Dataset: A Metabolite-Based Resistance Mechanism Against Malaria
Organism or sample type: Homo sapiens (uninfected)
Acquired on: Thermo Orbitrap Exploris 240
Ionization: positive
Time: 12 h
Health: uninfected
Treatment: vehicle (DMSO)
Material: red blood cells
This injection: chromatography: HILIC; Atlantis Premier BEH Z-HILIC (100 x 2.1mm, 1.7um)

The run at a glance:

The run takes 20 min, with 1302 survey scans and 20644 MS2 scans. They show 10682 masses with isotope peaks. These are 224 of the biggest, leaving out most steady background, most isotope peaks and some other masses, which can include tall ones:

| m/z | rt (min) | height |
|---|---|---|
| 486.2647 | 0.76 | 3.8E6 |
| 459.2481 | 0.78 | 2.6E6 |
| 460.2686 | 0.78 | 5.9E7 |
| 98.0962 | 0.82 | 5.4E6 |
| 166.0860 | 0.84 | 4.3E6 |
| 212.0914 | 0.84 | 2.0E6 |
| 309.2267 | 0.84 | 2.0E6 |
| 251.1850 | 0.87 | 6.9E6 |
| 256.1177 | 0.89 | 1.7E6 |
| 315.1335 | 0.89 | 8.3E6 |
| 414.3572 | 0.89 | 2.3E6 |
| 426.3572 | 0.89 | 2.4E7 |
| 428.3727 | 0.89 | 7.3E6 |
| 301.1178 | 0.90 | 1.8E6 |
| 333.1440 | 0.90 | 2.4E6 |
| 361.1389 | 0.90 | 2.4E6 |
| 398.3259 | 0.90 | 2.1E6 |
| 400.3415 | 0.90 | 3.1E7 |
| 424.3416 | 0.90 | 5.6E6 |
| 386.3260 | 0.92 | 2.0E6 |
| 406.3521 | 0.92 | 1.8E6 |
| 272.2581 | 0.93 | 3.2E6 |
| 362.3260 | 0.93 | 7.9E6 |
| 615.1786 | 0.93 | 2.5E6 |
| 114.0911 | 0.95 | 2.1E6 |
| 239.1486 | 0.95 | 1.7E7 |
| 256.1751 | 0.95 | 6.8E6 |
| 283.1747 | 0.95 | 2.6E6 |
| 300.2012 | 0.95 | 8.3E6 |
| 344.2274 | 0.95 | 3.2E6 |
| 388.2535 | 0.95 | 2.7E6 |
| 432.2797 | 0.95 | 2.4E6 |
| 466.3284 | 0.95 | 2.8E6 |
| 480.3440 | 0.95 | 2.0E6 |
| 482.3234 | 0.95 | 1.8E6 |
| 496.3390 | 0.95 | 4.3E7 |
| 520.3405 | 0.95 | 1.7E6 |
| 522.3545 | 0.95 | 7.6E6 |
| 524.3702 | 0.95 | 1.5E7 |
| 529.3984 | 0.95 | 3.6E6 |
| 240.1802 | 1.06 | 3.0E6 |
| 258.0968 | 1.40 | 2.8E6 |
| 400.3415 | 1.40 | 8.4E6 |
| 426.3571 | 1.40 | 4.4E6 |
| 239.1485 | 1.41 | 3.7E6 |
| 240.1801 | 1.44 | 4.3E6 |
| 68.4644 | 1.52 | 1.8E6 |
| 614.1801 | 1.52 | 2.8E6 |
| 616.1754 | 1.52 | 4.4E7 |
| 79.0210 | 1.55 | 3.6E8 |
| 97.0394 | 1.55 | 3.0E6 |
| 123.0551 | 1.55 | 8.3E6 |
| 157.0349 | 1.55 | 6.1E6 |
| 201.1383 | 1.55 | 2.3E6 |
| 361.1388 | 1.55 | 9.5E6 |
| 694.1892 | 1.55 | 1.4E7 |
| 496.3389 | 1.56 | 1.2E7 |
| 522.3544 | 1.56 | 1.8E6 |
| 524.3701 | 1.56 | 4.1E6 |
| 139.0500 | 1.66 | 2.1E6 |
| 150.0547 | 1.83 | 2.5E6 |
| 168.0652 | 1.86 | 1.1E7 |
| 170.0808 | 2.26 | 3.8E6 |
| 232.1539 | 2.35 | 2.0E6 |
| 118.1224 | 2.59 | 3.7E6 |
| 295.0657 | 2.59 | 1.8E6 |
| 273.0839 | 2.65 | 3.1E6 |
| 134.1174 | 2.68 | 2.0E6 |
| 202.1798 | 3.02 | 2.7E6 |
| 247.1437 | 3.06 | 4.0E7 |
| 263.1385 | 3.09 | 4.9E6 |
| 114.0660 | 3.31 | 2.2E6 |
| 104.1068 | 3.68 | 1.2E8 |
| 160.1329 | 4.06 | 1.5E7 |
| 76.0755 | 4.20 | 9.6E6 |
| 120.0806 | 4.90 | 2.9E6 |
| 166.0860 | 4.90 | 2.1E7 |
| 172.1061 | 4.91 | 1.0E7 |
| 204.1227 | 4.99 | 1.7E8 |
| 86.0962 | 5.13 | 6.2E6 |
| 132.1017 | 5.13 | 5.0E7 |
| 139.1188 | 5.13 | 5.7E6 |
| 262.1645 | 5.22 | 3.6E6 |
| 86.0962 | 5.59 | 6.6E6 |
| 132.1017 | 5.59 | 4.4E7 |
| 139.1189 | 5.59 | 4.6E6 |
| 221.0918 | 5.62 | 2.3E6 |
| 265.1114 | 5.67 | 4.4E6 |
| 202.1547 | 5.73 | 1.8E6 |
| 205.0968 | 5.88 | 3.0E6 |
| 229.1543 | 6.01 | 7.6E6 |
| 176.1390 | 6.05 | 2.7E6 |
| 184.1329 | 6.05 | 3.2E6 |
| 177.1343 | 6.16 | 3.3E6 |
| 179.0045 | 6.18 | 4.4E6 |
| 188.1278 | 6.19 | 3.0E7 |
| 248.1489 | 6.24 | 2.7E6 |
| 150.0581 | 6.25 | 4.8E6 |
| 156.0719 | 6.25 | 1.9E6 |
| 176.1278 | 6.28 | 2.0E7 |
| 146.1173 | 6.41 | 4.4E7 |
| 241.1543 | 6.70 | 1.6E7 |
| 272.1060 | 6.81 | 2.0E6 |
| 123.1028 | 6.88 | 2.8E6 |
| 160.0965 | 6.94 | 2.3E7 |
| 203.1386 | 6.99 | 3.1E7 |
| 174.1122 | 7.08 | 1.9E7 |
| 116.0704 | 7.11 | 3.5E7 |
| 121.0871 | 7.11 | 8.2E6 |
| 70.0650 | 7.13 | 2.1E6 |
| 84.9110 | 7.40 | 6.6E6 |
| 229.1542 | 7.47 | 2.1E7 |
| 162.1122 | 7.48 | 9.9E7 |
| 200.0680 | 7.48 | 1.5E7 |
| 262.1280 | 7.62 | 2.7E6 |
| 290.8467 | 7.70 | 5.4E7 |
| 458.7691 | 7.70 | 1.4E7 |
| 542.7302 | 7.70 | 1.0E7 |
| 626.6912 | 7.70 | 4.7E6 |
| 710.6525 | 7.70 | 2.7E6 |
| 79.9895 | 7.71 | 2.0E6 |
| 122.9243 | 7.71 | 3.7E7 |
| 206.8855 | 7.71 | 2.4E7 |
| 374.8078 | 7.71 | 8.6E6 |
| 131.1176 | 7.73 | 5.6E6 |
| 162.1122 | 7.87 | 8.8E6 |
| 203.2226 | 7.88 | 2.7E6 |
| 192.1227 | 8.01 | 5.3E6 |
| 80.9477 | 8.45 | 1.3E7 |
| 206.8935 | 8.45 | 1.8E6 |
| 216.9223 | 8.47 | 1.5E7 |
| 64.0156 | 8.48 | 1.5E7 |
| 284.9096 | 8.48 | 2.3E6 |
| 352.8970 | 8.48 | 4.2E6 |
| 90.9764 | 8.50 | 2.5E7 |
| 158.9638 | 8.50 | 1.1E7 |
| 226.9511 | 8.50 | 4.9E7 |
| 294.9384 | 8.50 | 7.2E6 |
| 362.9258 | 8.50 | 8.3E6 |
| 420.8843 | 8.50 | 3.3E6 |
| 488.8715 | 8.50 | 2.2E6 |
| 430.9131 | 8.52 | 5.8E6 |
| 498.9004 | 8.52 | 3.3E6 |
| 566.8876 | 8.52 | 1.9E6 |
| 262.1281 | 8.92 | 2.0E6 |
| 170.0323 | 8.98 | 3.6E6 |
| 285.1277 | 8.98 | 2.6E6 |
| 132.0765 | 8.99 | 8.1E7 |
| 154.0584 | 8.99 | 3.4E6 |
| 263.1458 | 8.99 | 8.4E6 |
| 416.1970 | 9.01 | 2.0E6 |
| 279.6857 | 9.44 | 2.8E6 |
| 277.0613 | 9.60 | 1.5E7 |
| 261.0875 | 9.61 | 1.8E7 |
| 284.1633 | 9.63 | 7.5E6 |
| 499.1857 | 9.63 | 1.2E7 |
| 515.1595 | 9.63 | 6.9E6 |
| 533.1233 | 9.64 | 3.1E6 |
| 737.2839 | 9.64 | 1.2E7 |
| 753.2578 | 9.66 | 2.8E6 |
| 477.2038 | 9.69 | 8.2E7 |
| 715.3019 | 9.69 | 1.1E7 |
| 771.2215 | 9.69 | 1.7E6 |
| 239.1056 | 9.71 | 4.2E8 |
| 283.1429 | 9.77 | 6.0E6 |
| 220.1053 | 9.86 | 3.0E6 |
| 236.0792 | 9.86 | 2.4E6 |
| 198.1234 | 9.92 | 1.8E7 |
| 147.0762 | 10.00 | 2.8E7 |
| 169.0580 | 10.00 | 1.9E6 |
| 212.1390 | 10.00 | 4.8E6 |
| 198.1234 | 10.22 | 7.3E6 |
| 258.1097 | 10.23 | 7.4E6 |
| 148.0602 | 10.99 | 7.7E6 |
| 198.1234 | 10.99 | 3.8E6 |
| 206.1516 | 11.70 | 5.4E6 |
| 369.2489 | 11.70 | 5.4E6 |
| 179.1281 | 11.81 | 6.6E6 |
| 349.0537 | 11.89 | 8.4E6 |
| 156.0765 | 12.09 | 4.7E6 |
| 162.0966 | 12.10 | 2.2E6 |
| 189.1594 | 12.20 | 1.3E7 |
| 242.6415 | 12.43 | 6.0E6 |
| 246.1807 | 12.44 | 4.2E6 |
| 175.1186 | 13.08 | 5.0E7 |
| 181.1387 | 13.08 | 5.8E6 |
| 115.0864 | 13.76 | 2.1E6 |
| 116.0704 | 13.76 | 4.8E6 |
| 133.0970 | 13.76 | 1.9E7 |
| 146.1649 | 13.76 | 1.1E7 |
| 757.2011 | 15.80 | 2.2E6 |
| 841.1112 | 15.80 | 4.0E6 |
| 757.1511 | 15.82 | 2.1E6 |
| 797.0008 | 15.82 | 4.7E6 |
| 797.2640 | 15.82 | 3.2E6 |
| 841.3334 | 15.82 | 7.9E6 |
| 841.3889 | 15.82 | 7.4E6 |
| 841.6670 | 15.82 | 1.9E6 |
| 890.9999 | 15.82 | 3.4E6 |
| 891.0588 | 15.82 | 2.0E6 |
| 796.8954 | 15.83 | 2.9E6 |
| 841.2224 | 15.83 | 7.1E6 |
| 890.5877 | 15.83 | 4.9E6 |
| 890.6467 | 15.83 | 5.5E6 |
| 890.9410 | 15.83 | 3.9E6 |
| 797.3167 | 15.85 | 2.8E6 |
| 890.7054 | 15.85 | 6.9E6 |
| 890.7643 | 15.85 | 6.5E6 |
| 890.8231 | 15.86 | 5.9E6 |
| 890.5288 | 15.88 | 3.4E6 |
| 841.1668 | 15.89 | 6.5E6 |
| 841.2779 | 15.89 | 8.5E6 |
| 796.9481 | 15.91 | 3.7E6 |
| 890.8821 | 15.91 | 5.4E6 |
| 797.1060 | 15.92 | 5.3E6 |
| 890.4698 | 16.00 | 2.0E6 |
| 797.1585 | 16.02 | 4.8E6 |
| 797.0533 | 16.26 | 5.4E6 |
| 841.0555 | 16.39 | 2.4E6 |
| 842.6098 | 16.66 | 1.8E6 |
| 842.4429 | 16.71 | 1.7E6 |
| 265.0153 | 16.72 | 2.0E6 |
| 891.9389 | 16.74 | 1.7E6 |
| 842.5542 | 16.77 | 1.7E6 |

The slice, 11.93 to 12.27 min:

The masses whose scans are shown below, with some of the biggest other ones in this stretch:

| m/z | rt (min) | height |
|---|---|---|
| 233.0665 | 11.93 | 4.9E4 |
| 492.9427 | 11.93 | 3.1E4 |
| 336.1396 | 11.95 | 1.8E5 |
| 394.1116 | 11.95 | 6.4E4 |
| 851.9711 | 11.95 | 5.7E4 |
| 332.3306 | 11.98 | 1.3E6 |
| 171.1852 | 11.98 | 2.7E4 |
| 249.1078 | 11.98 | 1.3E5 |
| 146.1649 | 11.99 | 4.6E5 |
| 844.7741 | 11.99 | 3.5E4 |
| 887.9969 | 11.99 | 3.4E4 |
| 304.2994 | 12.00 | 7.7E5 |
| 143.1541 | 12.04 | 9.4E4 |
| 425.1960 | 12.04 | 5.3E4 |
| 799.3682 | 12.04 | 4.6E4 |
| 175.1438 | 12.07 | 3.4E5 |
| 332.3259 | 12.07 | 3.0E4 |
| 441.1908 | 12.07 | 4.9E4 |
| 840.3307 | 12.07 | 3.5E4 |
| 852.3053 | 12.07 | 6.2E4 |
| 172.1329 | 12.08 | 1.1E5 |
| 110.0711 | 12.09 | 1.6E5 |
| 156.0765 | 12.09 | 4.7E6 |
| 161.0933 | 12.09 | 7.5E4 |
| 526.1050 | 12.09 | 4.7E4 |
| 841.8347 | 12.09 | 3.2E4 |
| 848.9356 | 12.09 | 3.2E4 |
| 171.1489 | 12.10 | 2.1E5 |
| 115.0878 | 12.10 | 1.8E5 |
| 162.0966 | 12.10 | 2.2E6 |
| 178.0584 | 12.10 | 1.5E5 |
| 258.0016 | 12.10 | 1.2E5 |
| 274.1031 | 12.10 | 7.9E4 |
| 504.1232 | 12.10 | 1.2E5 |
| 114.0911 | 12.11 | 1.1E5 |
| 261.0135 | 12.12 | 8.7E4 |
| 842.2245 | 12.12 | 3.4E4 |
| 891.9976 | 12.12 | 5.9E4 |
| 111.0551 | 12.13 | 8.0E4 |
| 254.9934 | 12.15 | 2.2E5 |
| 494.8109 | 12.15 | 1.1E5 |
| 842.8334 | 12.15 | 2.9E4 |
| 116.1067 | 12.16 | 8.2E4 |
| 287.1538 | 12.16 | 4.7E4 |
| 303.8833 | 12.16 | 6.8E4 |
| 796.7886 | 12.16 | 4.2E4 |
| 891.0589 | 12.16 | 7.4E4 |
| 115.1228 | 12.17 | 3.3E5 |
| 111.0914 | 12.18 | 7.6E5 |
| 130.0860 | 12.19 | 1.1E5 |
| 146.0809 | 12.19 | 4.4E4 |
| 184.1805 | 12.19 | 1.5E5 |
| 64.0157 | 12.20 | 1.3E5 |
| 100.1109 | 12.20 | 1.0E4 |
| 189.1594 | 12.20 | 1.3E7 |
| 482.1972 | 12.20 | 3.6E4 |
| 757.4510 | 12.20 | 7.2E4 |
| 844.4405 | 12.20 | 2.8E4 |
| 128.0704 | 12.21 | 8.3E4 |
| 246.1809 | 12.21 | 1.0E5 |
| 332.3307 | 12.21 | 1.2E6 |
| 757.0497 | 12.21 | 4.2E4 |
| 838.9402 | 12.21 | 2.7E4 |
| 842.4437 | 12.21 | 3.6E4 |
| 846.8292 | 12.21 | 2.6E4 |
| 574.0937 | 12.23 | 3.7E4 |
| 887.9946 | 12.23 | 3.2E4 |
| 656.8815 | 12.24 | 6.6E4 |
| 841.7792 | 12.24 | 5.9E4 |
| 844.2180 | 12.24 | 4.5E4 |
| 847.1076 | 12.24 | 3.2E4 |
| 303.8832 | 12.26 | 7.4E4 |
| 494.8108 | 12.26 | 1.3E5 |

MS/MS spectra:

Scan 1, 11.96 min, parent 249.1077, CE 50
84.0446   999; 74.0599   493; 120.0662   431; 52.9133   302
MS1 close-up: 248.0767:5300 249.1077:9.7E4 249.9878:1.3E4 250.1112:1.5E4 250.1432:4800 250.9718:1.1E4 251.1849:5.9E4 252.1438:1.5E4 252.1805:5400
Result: Likely formula C9H16N2O6 ([M+H]+, ion C9H17N2O6+).
Assigned peaks: 120.0662 C4H10NO3+; 84.0446 C4H6NO+; 74.0599 C3H8NO+
Structure candidates for C9H16N2O6 [M+H]+, most likely first: gamma-glutamylthreonine, CC(O)C(NC(=O)CCC(N)C(=O)O)C(=O)O: 10%; Glu-Thr, CC(O)C(NC(=O)C(N)CCC(=O)O)C(=O)O: 7%; none of these: 83%

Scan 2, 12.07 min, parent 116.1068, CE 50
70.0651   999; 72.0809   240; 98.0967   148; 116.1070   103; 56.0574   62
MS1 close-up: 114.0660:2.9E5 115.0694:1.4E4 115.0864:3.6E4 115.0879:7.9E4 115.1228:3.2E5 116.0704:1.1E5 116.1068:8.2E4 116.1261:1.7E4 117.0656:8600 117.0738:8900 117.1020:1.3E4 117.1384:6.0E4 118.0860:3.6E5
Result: Composition C6H14NO+; not identified further.
Assigned peaks: 116.1070 C6H14NO+ (precursor); 98.0967 C6H12N+; 72.0809 C4H10N+; 70.0651 C4H8N+

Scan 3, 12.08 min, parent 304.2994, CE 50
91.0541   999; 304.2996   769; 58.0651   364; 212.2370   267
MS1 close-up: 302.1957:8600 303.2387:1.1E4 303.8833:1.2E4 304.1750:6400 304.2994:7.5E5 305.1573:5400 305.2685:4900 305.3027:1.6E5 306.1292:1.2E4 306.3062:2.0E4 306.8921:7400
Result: [M]+ of C21H38N: Benzododecinium, CCCCCCCCCCCC[N+](C)(C)Cc1ccccc1, or an isomer much like it.
Assigned peaks: 304.2996 C21H38N+ (precursor); 212.2370 C14H30N+; 91.0541 C7H7+; 58.0651 C3H8N+

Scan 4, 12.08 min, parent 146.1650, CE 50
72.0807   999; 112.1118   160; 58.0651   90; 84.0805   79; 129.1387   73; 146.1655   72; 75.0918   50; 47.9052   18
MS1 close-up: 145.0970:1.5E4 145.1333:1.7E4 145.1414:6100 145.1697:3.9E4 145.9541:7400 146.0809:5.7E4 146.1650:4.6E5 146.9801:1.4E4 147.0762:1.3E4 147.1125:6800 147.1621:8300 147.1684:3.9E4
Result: spermidine, C7H19N3, [M+H]+, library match (level 2). SMILES NCCCCNCCCN.
Assigned peaks: 146.1655 C7H20N3+ (precursor); 129.1387 C7H17N2+; 75.0918 C3H11N2+; 72.0807 C4H10N+ (piece *CCCCN); 58.0651 C3H8N+

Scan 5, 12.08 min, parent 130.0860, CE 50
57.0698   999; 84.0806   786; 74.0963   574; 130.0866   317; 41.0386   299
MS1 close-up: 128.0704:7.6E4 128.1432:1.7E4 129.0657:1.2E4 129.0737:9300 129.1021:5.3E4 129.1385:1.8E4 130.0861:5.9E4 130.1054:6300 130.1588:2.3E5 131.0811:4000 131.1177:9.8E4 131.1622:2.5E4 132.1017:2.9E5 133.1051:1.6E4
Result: Likely formula C6H11NO2 ([M+H]+, ion C6H12NO2+).
Assigned peaks: 130.0866 C6H12NO2+ (precursor); 84.0806 C5H10N+; 74.0963 C4H12N+; 57.0698 C4H9+; 41.0386 C3H5+
Structure candidates for C6H11NO2 [M+H]+, most likely first: Pipecolic acid, O=C(O)C1CCCCN1: 21%; 2-imino-4-methylpentanoic acid, CC(C)CC(=N)C(=O)O: 3%; none of these: 76%

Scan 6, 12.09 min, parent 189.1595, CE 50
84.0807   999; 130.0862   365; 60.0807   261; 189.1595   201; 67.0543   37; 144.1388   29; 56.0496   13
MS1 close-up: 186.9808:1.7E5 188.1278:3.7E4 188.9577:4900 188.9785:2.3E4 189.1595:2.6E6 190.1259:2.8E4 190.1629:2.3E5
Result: Level 2: Nepsilon,nepsilon,nepsilon-trimethyllysine | C9H20N2O2 | [M+H]+ | C[N+](C)(C)CCCCC(N)C(=O)[O-] No standard was run, so an isomer is possible.
Assigned peaks: 189.1595 C9H21N2O2+ (precursor); 144.1388 C8H18NO+; 130.0862 C6H12NO2+; 84.0807 C5H10N+; 67.0543 C5H7+; 60.0807 C3H10N+ protonated trimethylamine; 56.0496 C3H6N+

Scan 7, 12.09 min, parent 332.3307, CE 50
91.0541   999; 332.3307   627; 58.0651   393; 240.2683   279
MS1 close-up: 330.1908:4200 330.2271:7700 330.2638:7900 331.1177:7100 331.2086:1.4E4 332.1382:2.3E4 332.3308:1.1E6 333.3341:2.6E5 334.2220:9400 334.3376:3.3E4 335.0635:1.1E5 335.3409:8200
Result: [M]+ of C23H42N: Benzyl-dimethyl-tetradecylammonium, CCCCCCCCCCCCCC[N+](C)(C)Cc1ccccc1, or an isomer much like it.
Assigned peaks: 332.3307 C23H42N+ (precursor); 240.2683 C16H34N+; 91.0541 C7H7+; 58.0651 C3H8N+

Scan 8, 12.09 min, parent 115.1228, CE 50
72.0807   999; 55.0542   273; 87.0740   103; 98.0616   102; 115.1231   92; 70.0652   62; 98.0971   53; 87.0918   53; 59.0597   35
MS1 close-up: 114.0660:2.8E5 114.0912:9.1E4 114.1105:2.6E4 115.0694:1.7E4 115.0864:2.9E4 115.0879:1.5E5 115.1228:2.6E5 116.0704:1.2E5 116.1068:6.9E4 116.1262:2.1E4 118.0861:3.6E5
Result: Likely formula C6H14N2 ([M+H]+, ion C6H15N2+).
Assigned peaks: 115.1231 C6H15N2+ (precursor); 98.0971 C6H12N+; 87.0918 C4H11N2+; 72.0807 C4H10N+; 70.0652 C4H8N+; 55.0542 C4H7+
Structure candidates for C6H14N2 [M+H]+, most likely first: 2,4,5-trimethylimidazolidine, CC1NC(C)C(C)N1: 5%; 2-methyl-1,3-diazepane, CC1NCCCCN1: 4%; N'-ethenylbutane-1,4-diamine, C=CNCCCCN: 4%; 2-(aziridin-1-yl)-2-methylpropan-1-amine, CC(C)(CN)N1CC1: 3%; none of these: 84%

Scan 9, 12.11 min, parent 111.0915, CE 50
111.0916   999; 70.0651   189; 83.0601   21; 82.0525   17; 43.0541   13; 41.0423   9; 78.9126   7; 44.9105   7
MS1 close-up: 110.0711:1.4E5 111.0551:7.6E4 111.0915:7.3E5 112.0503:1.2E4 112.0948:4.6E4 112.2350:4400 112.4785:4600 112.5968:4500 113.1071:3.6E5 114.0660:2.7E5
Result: Composition C6H11N2+; not identified further.
Assigned peaks: 111.0916 C6H11N2+ (precursor); 83.0601 C4H7N2+; 70.0651 C4H8N+; 43.0541 C3H7+

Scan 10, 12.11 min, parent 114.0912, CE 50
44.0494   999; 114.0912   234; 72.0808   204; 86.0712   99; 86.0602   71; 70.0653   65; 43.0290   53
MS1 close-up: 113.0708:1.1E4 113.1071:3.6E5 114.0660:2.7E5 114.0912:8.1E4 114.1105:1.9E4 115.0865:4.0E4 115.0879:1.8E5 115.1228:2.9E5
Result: Composition C6H12NO+; not identified further.
Assigned peaks: 114.0912 C6H12NO+ (precursor); 86.0602 C4H8NO+; 72.0808 C4H10N+; 70.0653 C4H8N+; 44.0494 C2H6N+

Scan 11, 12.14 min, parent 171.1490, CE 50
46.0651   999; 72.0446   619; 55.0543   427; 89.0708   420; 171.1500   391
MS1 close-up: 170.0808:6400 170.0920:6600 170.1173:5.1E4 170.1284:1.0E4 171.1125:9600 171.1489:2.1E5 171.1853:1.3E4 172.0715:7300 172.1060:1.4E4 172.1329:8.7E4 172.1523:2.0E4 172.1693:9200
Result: Likely formula C9H18N2O ([M+H]+, ion C9H19N2O+). Class: Organic carbonic acids and derivatives.
Assigned peaks: 171.1500 C9H19N2O+ (precursor); 89.0708 C3H9N2O+; 72.0446 C3H6NO+; 55.0543 C4H7+; 46.0651 C2H8N+
Structure candidates for C9H18N2O [M+H]+, most likely first: 3-Cyclohexyl-1,1-dimethylurea, CN(C)C(=O)NC1CCCCC1: 31%; none of these: 69%

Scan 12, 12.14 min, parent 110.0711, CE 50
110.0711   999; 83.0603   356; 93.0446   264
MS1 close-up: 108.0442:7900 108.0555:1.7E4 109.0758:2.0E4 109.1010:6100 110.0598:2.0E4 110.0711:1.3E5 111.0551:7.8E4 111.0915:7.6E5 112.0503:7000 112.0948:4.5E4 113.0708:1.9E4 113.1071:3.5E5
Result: Composition C5H8N3+; not identified further. Possibly formed in the source.
Assigned peaks: 110.0711 C5H8N3+ (precursor); 93.0446 C5H5N2+; 83.0603 C4H7N2+

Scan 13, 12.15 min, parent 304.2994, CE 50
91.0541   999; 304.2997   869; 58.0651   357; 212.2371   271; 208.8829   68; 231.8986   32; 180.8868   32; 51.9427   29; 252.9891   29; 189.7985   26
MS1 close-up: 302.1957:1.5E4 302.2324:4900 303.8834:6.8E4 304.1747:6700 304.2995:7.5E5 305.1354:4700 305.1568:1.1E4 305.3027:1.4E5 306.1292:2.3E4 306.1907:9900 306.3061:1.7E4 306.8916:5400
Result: [M]+ of C21H38N: Benzododecinium, CCCCCCCCCCCC[N+](C)(C)Cc1ccccc1, or an isomer much like it. Class: Benzene and substituted derivatives.
Assigned peaks: 304.2997 C21H38N+ (precursor); 212.2371 C14H30N+; 91.0541 C7H7+; 58.0651 C3H8N+

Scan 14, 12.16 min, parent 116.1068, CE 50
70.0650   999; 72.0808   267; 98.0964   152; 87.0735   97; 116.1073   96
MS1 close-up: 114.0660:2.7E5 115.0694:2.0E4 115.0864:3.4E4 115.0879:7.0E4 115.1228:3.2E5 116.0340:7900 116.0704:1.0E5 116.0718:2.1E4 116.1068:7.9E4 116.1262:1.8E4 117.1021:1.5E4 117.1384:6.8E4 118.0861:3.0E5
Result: Composition C6H14NO+; not identified further.
Assigned peaks: 116.1073 C6H14NO+ (precursor); 98.0964 C6H12N+; 72.0808 C4H10N+; 70.0650 C4H8N+

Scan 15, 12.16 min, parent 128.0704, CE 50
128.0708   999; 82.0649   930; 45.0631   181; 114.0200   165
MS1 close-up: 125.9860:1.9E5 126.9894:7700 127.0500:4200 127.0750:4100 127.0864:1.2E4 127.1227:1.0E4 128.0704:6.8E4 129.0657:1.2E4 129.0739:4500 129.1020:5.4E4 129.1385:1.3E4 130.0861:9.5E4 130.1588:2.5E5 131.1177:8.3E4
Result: Composition C6H10NO2+; not identified further. Class: Carboxylic acids and derivatives.
Assigned peaks: 128.0708 C6H10NO2+ (precursor); 82.0649 C5H8N+
Structure candidates for C6H9NO2 [M+H]+, most likely first: 2,3,4,5-tetrahydropyridine-2-carboxylic acid, O=C(O)C1CCCC=N1: 13%; 4-Methylene-proline, C=C1CNC(C(=O)O)C1: 4%; none of these: 83%

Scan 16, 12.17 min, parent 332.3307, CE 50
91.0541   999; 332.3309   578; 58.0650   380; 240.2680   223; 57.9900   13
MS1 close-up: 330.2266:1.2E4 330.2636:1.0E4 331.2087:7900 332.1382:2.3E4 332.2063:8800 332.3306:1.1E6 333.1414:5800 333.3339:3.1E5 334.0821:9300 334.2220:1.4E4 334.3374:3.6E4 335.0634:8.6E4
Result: [M]+ of C23H42N: Benzyl-dimethyl-tetradecylammonium, CCCCCCCCCCCCCC[N+](C)(C)Cc1ccccc1, or an isomer much like it.
Assigned peaks: 332.3309 C23H42N+ (precursor); 240.2680 C16H34N+; 91.0541 C7H7+; 58.0650 C3H8N+

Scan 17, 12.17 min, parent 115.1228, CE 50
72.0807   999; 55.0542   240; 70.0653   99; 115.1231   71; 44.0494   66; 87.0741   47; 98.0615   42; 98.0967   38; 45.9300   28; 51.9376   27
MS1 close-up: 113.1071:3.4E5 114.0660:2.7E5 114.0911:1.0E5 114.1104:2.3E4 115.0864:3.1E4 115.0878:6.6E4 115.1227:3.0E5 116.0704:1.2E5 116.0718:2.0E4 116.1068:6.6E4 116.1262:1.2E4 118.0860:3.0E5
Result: Likely formula C6H14N2 ([M+H]+, ion C6H15N2+).
Assigned peaks: 115.1231 C6H15N2+ (precursor); 72.0807 C4H10N+; 70.0653 C4H8N+; 55.0542 C4H7+; 44.0494 C2H6N+
Structure candidates for C6H14N2 [M+H]+, most likely first: 2,4,5-trimethylimidazolidine, CC1NC(C)C(C)N1: 5%; 2-methyl-1,3-diazepane, CC1NCCCCN1: 4%; N'-ethenylbutane-1,4-diamine, C=CNCCCCN: 4%; 2-(aziridin-1-yl)-2-methylpropan-1-amine, CC(C)(CN)N1CC1: 3%; none of these: 84%

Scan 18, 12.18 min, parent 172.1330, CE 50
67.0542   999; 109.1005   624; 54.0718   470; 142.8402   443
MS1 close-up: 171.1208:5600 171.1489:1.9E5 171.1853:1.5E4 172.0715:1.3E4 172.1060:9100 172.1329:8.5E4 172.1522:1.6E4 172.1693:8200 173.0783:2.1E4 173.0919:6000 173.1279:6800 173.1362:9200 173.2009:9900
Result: Composition C9H18NO2+; not identified further.
Assigned peaks: 109.1005 C8H13+; 67.0542 C5H7+

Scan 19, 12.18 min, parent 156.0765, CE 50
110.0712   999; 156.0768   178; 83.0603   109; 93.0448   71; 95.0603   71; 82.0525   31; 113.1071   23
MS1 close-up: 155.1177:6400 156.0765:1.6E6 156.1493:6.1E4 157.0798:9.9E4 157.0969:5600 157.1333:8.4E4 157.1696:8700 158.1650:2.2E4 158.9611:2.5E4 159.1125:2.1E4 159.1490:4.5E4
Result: [M+H]+ of histidine (C6H9N3O2); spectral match. NC(Cc1cnc[nH]1)C(=O)O.
Assigned peaks: 156.0768 C6H10N3O2+ (precursor); 110.0712 C5H8N3+ histidine immonium; 95.0603 C5H7N2+; 93.0448 C5H5N2+; 83.0603 C4H7N2+ (piece *Cc1cnc[nH]1)

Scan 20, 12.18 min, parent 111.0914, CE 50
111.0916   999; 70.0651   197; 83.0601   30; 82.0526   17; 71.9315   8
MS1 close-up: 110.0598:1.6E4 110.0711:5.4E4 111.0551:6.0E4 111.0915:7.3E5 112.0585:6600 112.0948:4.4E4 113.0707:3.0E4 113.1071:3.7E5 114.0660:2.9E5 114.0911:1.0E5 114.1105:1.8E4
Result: Composition C6H11N2+; not identified further.
Assigned peaks: 111.0916 C6H11N2+ (precursor); 83.0601 C4H7N2+; 70.0651 C4H8N+

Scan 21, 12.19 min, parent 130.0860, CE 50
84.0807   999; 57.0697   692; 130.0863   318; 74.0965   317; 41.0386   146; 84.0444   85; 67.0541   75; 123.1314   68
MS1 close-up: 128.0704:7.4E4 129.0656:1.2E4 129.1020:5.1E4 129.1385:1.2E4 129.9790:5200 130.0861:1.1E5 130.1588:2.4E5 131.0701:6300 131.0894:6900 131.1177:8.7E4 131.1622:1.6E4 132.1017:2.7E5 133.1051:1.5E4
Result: Composition C6H12NO2+; not identified further. Possibly formed in the source.
Assigned peaks: 130.0863 C6H12NO2+ (precursor); 84.0807 C5H10N+; 84.0444 C4H6NO+; 74.0965 C4H12N+; 67.0541 C5H7+; 57.0697 C4H9+; 41.0386 C3H5+

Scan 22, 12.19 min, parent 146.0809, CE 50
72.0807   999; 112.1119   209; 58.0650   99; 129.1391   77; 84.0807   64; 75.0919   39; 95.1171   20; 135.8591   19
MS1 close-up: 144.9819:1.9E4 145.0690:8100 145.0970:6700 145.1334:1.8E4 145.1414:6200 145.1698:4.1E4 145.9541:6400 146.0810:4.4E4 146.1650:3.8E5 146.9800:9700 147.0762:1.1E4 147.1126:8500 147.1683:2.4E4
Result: Likely formula C6H11NO3 ([M+H]+, ion C6H12NO3+).
Assigned peaks: 84.0807 C5H10N+; 72.0807 C4H10N+; 58.0650 C3H8N+

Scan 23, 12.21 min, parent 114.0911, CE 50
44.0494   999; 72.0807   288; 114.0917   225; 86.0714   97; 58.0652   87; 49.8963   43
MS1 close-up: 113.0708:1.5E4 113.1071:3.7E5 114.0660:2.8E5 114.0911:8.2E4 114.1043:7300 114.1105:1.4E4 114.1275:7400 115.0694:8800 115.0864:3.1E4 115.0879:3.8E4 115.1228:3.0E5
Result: Composition C6H12NO+; not identified further.
Assigned peaks: 114.0917 C6H12NO+ (precursor); 72.0807 C4H10N+; 58.0652 C3H8N+; 44.0494 C2H6N+

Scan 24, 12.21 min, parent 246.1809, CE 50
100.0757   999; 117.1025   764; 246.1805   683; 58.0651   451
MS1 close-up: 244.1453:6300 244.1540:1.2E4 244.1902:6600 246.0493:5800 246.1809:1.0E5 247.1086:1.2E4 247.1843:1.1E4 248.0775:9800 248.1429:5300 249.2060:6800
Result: Composition C11H24N3O3+; not identified further.
Assigned peaks: 246.1805 C11H24N3O3+ (precursor); 117.1025 C5H13N2O+; 100.0757 C5H10NO+; 58.0651 C3H8N+

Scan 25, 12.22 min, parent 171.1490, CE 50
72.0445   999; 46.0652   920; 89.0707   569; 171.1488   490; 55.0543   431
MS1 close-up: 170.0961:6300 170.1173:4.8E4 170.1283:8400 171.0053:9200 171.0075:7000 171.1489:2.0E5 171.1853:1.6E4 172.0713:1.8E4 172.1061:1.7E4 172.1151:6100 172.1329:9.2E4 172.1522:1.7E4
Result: Likely formula C9H18N2O ([M+H]+, ion C9H19N2O+).
Assigned peaks: 171.1488 C9H19N2O+ (precursor); 89.0707 C3H9N2O+; 72.0445 C3H6NO+; 55.0543 C4H7+; 46.0652 C2H8N+
Structure candidates for C9H18N2O [M+H]+, most likely first: 3-Cyclohexyl-1,1-dimethylurea, CN(C)C(=O)NC1CCCCC1: 31%; none of these: 69%

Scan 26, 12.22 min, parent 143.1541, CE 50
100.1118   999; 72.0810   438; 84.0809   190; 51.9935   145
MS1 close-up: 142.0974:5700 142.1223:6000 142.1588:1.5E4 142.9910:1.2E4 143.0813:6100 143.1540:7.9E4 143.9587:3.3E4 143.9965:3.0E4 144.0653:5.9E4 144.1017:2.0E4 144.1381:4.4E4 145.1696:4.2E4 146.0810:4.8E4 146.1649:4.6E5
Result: Likely formula C8H18N2 ([M+H]+, ion C8H19N2+).
Assigned peaks: 100.1118 C6H14N+; 84.0809 C5H10N+; 72.0810 C4H10N+
Structure candidates, most likely first: 1-propan-2-yl-1,4-diazepane, CC(C)N1CCCNCC1 as [M+H]+: 7%; 2-[2-(diethylamino)ethylamino]ethanol, CCN(CC)CCNCCO as [M+H-H2O]+: 3%; none of these: 90%

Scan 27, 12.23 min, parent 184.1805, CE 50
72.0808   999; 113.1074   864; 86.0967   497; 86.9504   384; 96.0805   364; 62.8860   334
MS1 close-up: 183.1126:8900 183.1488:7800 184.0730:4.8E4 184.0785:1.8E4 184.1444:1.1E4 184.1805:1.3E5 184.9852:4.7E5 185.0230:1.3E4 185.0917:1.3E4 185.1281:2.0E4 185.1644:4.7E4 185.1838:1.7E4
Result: Composition C10H22N3+; not identified further.
Assigned peaks: 113.1074 C6H13N2+; 96.0805 C6H10N+; 86.0967 C5H12N+; 72.0808 C4H10N+

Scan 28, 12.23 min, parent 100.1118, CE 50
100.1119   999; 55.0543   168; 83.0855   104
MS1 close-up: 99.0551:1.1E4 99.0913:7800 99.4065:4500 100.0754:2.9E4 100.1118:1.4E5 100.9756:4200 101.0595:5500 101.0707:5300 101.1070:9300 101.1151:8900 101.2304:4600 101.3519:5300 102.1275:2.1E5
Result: Composition C6H14N+; not identified further.
Assigned peaks: 100.1119 C6H14N+ (precursor); 83.0855 C6H11+; 55.0543 C4H7+

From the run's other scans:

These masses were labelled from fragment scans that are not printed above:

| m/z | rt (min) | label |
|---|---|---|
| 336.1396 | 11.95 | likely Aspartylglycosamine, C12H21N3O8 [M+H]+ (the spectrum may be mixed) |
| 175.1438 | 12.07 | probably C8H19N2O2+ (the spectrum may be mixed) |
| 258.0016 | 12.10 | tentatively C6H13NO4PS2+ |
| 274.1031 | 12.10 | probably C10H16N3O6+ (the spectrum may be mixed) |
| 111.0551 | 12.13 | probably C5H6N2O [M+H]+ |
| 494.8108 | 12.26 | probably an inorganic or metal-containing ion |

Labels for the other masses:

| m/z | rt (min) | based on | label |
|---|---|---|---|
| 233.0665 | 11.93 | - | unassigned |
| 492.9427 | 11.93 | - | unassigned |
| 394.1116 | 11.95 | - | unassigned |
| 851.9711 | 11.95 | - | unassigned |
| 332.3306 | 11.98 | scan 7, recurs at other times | Benzyl-dimethyl-tetradecylammonium or an isomer, C23H42N [M]+, usually a lab contaminant (perhaps background, or a peak's tail) |
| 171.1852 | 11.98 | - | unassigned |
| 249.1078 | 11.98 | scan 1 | probably C9H16N2O6 [M+H]+ |
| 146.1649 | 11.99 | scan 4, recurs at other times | putatively spermidine, C7H19N3 [M+H]+ (perhaps background, or a peak's tail) |
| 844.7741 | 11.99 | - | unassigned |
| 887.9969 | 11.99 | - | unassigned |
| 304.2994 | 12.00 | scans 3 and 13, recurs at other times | Benzododecinium or an isomer, C21H38N [M]+, usually a lab contaminant (perhaps background, or a peak's tail) |
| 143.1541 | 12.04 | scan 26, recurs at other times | probably C8H18N2 [M+H]+ (perhaps background, or a peak's tail) |
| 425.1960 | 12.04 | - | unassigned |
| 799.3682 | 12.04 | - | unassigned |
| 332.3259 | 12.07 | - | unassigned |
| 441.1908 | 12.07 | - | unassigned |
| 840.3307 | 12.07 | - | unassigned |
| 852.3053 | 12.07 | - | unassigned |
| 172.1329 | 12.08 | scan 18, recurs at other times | C9H18NO2+ (perhaps background, or a peak's tail) |
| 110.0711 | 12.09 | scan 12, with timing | C5H8N3+, probably an in-source fragment of the molecule that gives 156.0765 (putatively histidine) |
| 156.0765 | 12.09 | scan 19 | putatively histidine, C6H9N3O2 [M+H]+ |
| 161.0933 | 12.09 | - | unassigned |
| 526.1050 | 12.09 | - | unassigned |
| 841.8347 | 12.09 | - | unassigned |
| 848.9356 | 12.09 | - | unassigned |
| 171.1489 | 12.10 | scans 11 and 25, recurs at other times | probably C9H18N2O [M+H]+ (perhaps background, or a peak's tail) |
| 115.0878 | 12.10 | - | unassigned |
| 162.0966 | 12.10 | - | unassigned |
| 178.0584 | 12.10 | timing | probably [M+Na]+ of the molecule that gives 156.0765 (putatively histidine) |
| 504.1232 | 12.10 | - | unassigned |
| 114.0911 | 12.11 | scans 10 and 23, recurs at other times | C6H12NO+ (perhaps background, or a peak's tail) |
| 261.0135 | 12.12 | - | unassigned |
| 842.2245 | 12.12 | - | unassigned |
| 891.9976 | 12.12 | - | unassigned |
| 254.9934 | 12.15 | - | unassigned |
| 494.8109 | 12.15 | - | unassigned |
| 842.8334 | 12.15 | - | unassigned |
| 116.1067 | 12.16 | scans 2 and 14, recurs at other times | C6H14NO+ (perhaps background, or a peak's tail) |
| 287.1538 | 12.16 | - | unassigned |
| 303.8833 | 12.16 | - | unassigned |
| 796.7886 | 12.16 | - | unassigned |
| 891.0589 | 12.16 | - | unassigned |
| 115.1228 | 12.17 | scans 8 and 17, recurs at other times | probably C6H14N2 [M+H]+ (perhaps background, or a peak's tail) |
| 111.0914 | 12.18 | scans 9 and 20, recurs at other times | C6H11N2+ (perhaps background, or a peak's tail) |
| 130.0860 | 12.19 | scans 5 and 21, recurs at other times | probably C6H11NO2 [M+H]+ (perhaps background, or a peak's tail) |
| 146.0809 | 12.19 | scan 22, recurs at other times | probably C6H11NO3 [M+H]+ (perhaps background, or a peak's tail) |
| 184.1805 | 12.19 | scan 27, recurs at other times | C10H22N3+ (perhaps background, or a peak's tail) |
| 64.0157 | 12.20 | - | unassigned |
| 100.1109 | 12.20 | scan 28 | C6H14N+ |
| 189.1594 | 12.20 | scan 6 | putatively Nepsilon,nepsilon,nepsilon-trimethyllysine, C9H20N2O2 [M+H]+ |
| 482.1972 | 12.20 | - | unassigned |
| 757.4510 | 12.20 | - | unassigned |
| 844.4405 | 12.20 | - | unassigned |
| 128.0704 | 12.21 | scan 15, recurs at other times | C6H10NO2+ (perhaps background, or a peak's tail) |
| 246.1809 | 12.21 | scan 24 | C11H24N3O3+ |
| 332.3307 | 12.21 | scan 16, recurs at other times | Benzyl-dimethyl-tetradecylammonium or an isomer, C23H42N [M]+, usually a lab contaminant (perhaps background, or a peak's tail) |
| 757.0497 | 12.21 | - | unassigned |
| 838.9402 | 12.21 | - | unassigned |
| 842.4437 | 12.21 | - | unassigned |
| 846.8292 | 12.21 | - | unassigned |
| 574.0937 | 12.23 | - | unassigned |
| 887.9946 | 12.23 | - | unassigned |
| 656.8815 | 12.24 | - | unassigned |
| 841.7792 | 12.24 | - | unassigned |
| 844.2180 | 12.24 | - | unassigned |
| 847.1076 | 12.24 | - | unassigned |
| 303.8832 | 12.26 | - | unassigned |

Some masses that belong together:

- At 12.09 min, 3 masses probably come from one molecule, putatively histidine (C6H9N3O2): 156.0765 [M+H]+, 178.0584 [M+Na]+ and 110.0711 fragment.